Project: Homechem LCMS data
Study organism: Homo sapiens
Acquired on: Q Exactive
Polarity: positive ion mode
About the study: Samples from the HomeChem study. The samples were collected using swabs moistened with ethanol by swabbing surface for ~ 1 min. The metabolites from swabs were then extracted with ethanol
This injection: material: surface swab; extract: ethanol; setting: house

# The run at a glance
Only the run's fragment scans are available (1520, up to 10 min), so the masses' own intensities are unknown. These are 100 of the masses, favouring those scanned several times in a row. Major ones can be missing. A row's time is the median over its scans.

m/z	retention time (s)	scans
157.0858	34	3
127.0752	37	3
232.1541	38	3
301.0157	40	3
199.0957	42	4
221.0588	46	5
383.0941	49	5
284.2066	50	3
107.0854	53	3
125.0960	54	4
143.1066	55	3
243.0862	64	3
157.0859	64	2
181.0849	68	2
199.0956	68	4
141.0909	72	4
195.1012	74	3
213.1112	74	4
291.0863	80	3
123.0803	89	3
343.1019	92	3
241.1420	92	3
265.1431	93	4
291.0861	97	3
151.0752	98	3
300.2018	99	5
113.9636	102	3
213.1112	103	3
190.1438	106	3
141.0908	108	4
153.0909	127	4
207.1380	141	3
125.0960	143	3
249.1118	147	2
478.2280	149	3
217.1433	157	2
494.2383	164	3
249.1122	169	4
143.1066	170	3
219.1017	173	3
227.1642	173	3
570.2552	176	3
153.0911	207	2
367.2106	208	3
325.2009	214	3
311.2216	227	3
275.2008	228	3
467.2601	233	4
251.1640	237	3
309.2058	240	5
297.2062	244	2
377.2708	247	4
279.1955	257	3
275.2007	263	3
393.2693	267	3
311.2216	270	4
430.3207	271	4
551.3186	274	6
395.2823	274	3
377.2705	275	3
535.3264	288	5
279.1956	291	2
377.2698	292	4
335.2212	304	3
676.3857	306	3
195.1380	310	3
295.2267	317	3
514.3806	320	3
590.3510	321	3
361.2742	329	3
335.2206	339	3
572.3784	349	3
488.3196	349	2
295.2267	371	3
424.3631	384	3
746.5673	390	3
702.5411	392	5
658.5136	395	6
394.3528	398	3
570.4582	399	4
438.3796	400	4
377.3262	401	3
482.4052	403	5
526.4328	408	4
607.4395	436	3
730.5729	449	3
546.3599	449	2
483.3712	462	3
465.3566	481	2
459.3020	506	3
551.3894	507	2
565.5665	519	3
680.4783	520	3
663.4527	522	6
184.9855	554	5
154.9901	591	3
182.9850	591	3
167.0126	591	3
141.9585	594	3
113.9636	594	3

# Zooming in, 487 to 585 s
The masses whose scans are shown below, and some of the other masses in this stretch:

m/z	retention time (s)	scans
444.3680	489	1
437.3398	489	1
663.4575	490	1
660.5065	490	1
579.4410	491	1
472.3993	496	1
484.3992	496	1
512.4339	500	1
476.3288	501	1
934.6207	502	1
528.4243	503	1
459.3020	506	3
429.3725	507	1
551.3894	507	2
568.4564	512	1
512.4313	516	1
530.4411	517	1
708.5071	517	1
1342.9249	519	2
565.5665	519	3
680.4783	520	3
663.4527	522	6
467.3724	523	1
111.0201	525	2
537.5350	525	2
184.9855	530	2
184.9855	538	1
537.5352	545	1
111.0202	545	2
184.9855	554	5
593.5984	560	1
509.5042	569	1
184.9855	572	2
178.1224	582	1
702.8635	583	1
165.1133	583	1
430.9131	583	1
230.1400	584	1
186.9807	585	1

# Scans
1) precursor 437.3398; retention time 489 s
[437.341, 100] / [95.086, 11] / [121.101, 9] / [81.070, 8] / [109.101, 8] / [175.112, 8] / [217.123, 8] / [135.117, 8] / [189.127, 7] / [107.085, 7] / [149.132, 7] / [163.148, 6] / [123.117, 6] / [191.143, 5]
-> Fragments: 109.101 C8H13+, 95.086 C7H11+, 81.070 C6H9+. Ion formula probably C30H45O2+. Estimated probability 0.57.

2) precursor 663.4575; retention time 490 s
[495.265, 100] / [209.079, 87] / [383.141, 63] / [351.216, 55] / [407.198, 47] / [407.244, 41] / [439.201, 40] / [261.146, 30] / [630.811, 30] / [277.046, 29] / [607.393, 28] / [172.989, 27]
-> Ion formula probably C42H64O4P+. This scan alone may not settle the call.

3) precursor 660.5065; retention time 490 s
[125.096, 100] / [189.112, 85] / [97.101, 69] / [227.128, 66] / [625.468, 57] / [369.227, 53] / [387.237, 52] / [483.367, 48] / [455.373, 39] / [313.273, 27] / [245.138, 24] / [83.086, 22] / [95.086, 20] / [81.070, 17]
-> Peaks explained: 625.468 C36H65O8+, 227.128 C12H19O4+, 189.112 C9H17O4+, 97.101 C7H13+. Ion formula probably C36H70NO9+.

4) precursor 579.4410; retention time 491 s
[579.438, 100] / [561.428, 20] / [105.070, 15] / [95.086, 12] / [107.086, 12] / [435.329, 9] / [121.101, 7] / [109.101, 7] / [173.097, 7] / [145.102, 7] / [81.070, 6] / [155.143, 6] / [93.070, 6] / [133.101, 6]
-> Composition C38H59O4+; not identified further. This scan alone may not settle the call. Estimated probability 0.96.

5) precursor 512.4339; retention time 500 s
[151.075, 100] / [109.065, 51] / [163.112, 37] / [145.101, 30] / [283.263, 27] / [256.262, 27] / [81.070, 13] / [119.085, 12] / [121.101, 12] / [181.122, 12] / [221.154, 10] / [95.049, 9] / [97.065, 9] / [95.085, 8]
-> Ion formula probably C30H58NO5+. This ion alone may not settle the call. Estimated probability 0.53.

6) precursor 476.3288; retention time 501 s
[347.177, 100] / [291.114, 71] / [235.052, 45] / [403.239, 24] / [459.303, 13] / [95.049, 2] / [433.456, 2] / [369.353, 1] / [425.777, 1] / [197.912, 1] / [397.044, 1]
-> Fragments: 403.239 C24H36O3P+, 347.177 C20H28O3P+, 291.114 C16H20O3P+, 235.052 C12H12O3P+. [M+NH4]+ of C28H43O3P; best candidate, uncertain: bis(2,4-ditert-butylphenyl) hydrogen phosphite, CC(C)(C)c1ccc(OP(O)Oc2ccc(C(C)(C)C)cc2C(C)(C)C)c(C(C)(C)C)c1. Estimated probability 0.57.
Candidates for C28H43O3P [M+NH4]+, with the chance of each: 57% bis(2,4-ditert-butylphenyl) hydrogen phosphite, CC(C)(C)c1ccc(OP(O)Oc2ccc(C(C)(C)C)cc2C(C)(C)C)c(C(C)(C)C)c1; 43% other

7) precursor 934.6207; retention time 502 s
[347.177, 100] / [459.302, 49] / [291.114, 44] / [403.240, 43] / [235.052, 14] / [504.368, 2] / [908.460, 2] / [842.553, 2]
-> Elutes with scan 6, and the two masses fit one molecule, C28H43O3P, as [M+NH4]+ there and [2M+NH4]+ here. That would make the ion C56H90NO6P2+.

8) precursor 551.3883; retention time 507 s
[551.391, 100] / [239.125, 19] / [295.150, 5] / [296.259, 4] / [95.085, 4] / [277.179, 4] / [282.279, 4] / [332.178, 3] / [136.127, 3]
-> Assigned product ions: 295.150 C14H24NaO5+, 239.125 C11H20NaO4+, 95.085 C7H11+. Ion formula probably C30H56NaO7+.

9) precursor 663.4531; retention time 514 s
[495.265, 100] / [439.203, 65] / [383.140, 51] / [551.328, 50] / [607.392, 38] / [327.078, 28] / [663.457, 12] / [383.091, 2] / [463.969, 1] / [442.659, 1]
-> Fragment formulas: 495.265 C30H40O4P+, 439.203 C26H32O4P+. C42H63O4P, seen as [M+H]+. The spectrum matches Tris(2,4-di-tert-butylphenyl)phosphate, CC(C)(C)c1cc(C(C)(C)C)ccc1OP(=O)(Oc1ccc(C(C)(C)C)cc1C(C)(C)C)Oc1ccc(C(C)(C)C)cc1C(C)(C)C (MSI level 2).

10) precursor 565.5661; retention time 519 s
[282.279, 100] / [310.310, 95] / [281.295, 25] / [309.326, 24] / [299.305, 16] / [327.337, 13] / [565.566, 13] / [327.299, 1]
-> Assigned ions: 310.310 C20H40NO+, 309.326 C20H41N2+, 282.279 C18H36NO+, 281.295 C18H37N2+. [M+H]+ of C36H72N2O2; probably N-[2-(hexadecanoylamino)ethyl]octadecanamide, CCCCCCCCCCCCCCCCCC(=O)NCCNC(=O)CCCCCCCCCCCCCCC or a near isomer. Estimated probability 0.73.

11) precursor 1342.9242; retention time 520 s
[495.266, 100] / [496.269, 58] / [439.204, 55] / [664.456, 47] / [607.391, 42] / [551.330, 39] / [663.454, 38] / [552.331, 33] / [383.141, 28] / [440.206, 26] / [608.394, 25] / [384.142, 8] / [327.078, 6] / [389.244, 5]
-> Elutes with scan 9, and together they fit one molecule, C42H63O4P, as [M+H]+ there and [2M+NH4]+ here. That would make the ion C84H130NO8P2+.

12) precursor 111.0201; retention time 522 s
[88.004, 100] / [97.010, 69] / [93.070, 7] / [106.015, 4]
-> Ion formula probably C2H8O3P+. This scan alone may not settle the call. Some main peaks are unassigned, so the spectrum may be mixed.

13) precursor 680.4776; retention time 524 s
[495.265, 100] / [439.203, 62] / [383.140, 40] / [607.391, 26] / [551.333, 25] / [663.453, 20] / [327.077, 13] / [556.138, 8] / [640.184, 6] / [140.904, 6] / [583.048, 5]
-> Comes out with scan 9, and the two masses fit one molecule, C42H63O4P, as [M+H]+ there and [M+NH4]+ here. Assigned ions: 607.391 C38H56O4P+, 495.265 C30H40O4P+, 439.203 C26H32O4P+, 383.140 C22H24O4P+. Likely Tris(2,4-di-tert-butylphenyl)phosphate, CC(C)(C)c1ccc(OP(=O)(Oc2ccc(C(C)(C)C)cc2C(C)(C)C)Oc2ccc(C(C)(C)C)cc2C(C)(C)C)c(C(C)(C)C)c1 (C42H63O4P, [M+NH4]+). Estimated probability 0.83.
Candidates for C42H63O4P [M+NH4]+, with the chance of each: 83% Tris(2,4-di-tert-butylphenyl)phosphate, CC(C)(C)c1ccc(OP(=O)(Oc2ccc(C(C)(C)C)cc2C(C)(C)C)Oc2ccc(C(C)(C)C)cc2C(C)(C)C)c(C(C)(C)C)c1; 17% other

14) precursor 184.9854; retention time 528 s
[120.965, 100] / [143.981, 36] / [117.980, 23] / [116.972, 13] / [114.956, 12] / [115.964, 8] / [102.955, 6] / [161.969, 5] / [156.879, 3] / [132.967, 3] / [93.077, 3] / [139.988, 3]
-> Likely inorganic or metal-containing ion. Estimated probability 0.80.

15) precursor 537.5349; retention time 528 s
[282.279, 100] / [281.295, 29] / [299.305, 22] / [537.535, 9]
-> Fragments: 299.305 C18H39N2O+, 282.279 C18H36NO+, 281.295 C18H37N2+. [M+H]+ of C34H68N2O2; probably N-[2-(hexadecanoylamino)ethyl]hexadecanamide, CCCCCCCCCCCCCCCC(=O)NCCNC(=O)CCCCCCCCCCCCCCC or a near isomer. Estimated probability 0.73.

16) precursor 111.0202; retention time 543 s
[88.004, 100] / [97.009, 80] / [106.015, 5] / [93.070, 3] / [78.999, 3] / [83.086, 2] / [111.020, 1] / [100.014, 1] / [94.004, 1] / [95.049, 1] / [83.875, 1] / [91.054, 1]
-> Ion formula probably C2H8O3P+. This scan alone may not settle the call. Some main peaks are unassigned, so the spectrum may be mixed.

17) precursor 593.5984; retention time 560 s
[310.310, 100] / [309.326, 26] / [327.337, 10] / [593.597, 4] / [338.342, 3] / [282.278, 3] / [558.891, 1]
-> Fragments: 310.310 C20H40NO+, 309.326 C20H41N2+. [M+H]+ of C38H76N2O2; probably CCCCCCCCCCCCCCCCCC(=O)NCCNC(=O)CCCCCCCCCCCCCCCCC or a near isomer. Estimated probability 0.75. Likely class: Fatty Acyls.

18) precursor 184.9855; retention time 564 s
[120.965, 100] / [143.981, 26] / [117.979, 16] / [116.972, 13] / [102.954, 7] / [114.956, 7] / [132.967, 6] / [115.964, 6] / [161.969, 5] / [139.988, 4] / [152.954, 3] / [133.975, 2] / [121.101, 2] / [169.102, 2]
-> Likely inorganic or metal-containing ion. Estimated probability 0.80.

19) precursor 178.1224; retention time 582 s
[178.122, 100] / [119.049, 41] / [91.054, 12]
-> Assigned ions: 119.049 C8H7O+, 91.054 C7H7+. Composition C11H16NO+; not identified further. Estimated probability 1.00.

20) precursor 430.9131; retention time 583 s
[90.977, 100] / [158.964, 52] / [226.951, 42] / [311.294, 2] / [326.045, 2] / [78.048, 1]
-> Likely salt cluster ion. Estimated probability 0.84.

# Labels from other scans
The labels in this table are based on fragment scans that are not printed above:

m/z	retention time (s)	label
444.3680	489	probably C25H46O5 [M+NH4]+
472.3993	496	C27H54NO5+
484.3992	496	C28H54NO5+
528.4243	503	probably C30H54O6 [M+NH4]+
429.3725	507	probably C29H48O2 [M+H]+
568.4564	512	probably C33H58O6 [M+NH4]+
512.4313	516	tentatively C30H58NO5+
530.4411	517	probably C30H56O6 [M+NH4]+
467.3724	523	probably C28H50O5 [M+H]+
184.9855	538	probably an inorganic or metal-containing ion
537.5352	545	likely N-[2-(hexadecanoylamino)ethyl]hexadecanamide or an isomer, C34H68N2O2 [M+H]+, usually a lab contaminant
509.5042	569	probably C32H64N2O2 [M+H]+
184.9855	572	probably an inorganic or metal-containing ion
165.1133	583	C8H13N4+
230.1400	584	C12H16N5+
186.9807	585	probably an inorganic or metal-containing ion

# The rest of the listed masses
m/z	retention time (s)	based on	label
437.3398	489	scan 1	tentatively C30H45O2+
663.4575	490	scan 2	tentatively C42H64O4P+
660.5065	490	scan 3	tentatively C36H70NO9+
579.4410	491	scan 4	probably C38H59O4+
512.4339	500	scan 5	tentatively C30H58NO5+
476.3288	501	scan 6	tentatively bis(2,4-ditert-butylphenyl) hydrogen phosphite, C28H43O3P [M+NH4]+, usually a lab contaminant
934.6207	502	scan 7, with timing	probably [2M+NH4]+ of the molecule that gives 476.3288 (C28H43O3P), usually a lab contaminant
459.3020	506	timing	probably [M+H]+ of the molecule that gives 476.3288 (C28H43O3P), usually a lab contaminant
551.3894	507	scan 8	tentatively C30H56NaO7+
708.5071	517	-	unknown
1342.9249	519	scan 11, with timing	probably [2M+NH4]+ of the molecule that gives 663.4527 (putatively Tris(2,4-di-tert-butylphenyl)phosphate), usually a lab contaminant
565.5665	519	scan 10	likely N-[2-(hexadecanoylamino)ethyl]octadecanamide or an isomer, C36H72N2O2 [M+H]+, usually a lab contaminant
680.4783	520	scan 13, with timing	probably [M+NH4]+ of the molecule that gives 663.4527 (putatively Tris(2,4-di-tert-butylphenyl)phosphate), usually a lab contaminant
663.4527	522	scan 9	putatively Tris(2,4-di-tert-butylphenyl)phosphate, C42H63O4P [M+H]+, usually a lab contaminant
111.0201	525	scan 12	tentatively C2H8O3P+ (the spectrum may be mixed)
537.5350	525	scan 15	likely N-[2-(hexadecanoylamino)ethyl]hexadecanamide or an isomer, C34H68N2O2 [M+H]+, usually a lab contaminant
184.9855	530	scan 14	probably an inorganic or metal-containing ion
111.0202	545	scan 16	tentatively C2H8O3P+ (the spectrum may be mixed)
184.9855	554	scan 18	probably an inorganic or metal-containing ion
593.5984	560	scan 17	likely CCCCCCCCCCCCCCCCCC(=O)NCCNC(=O)CCCCCCCCCCCCCCCCC or an isomer, C38H76N2O2 [M+H]+, usually a lab contaminant
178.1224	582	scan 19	C11H16NO+
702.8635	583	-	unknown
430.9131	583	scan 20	probably a salt cluster ion

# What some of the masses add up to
- At 501 s, 3 masses probably come from one molecule, tentatively bis(2,4-ditert-butylphenyl) hydrogen phosphite (C28H43O3P), usually a lab contaminant: 476.3288 [M+NH4]+, 459.3020 [M+H]+ and 934.6207 [2M+NH4]+.
- At 522 s, 3 masses probably come from one molecule, putatively Tris(2,4-di-tert-butylphenyl)phosphate (C42H63O4P), usually a lab contaminant: 663.4527 [M+H]+, 680.4783 [M+NH4]+ and 1342.9249 [2M+NH4]+.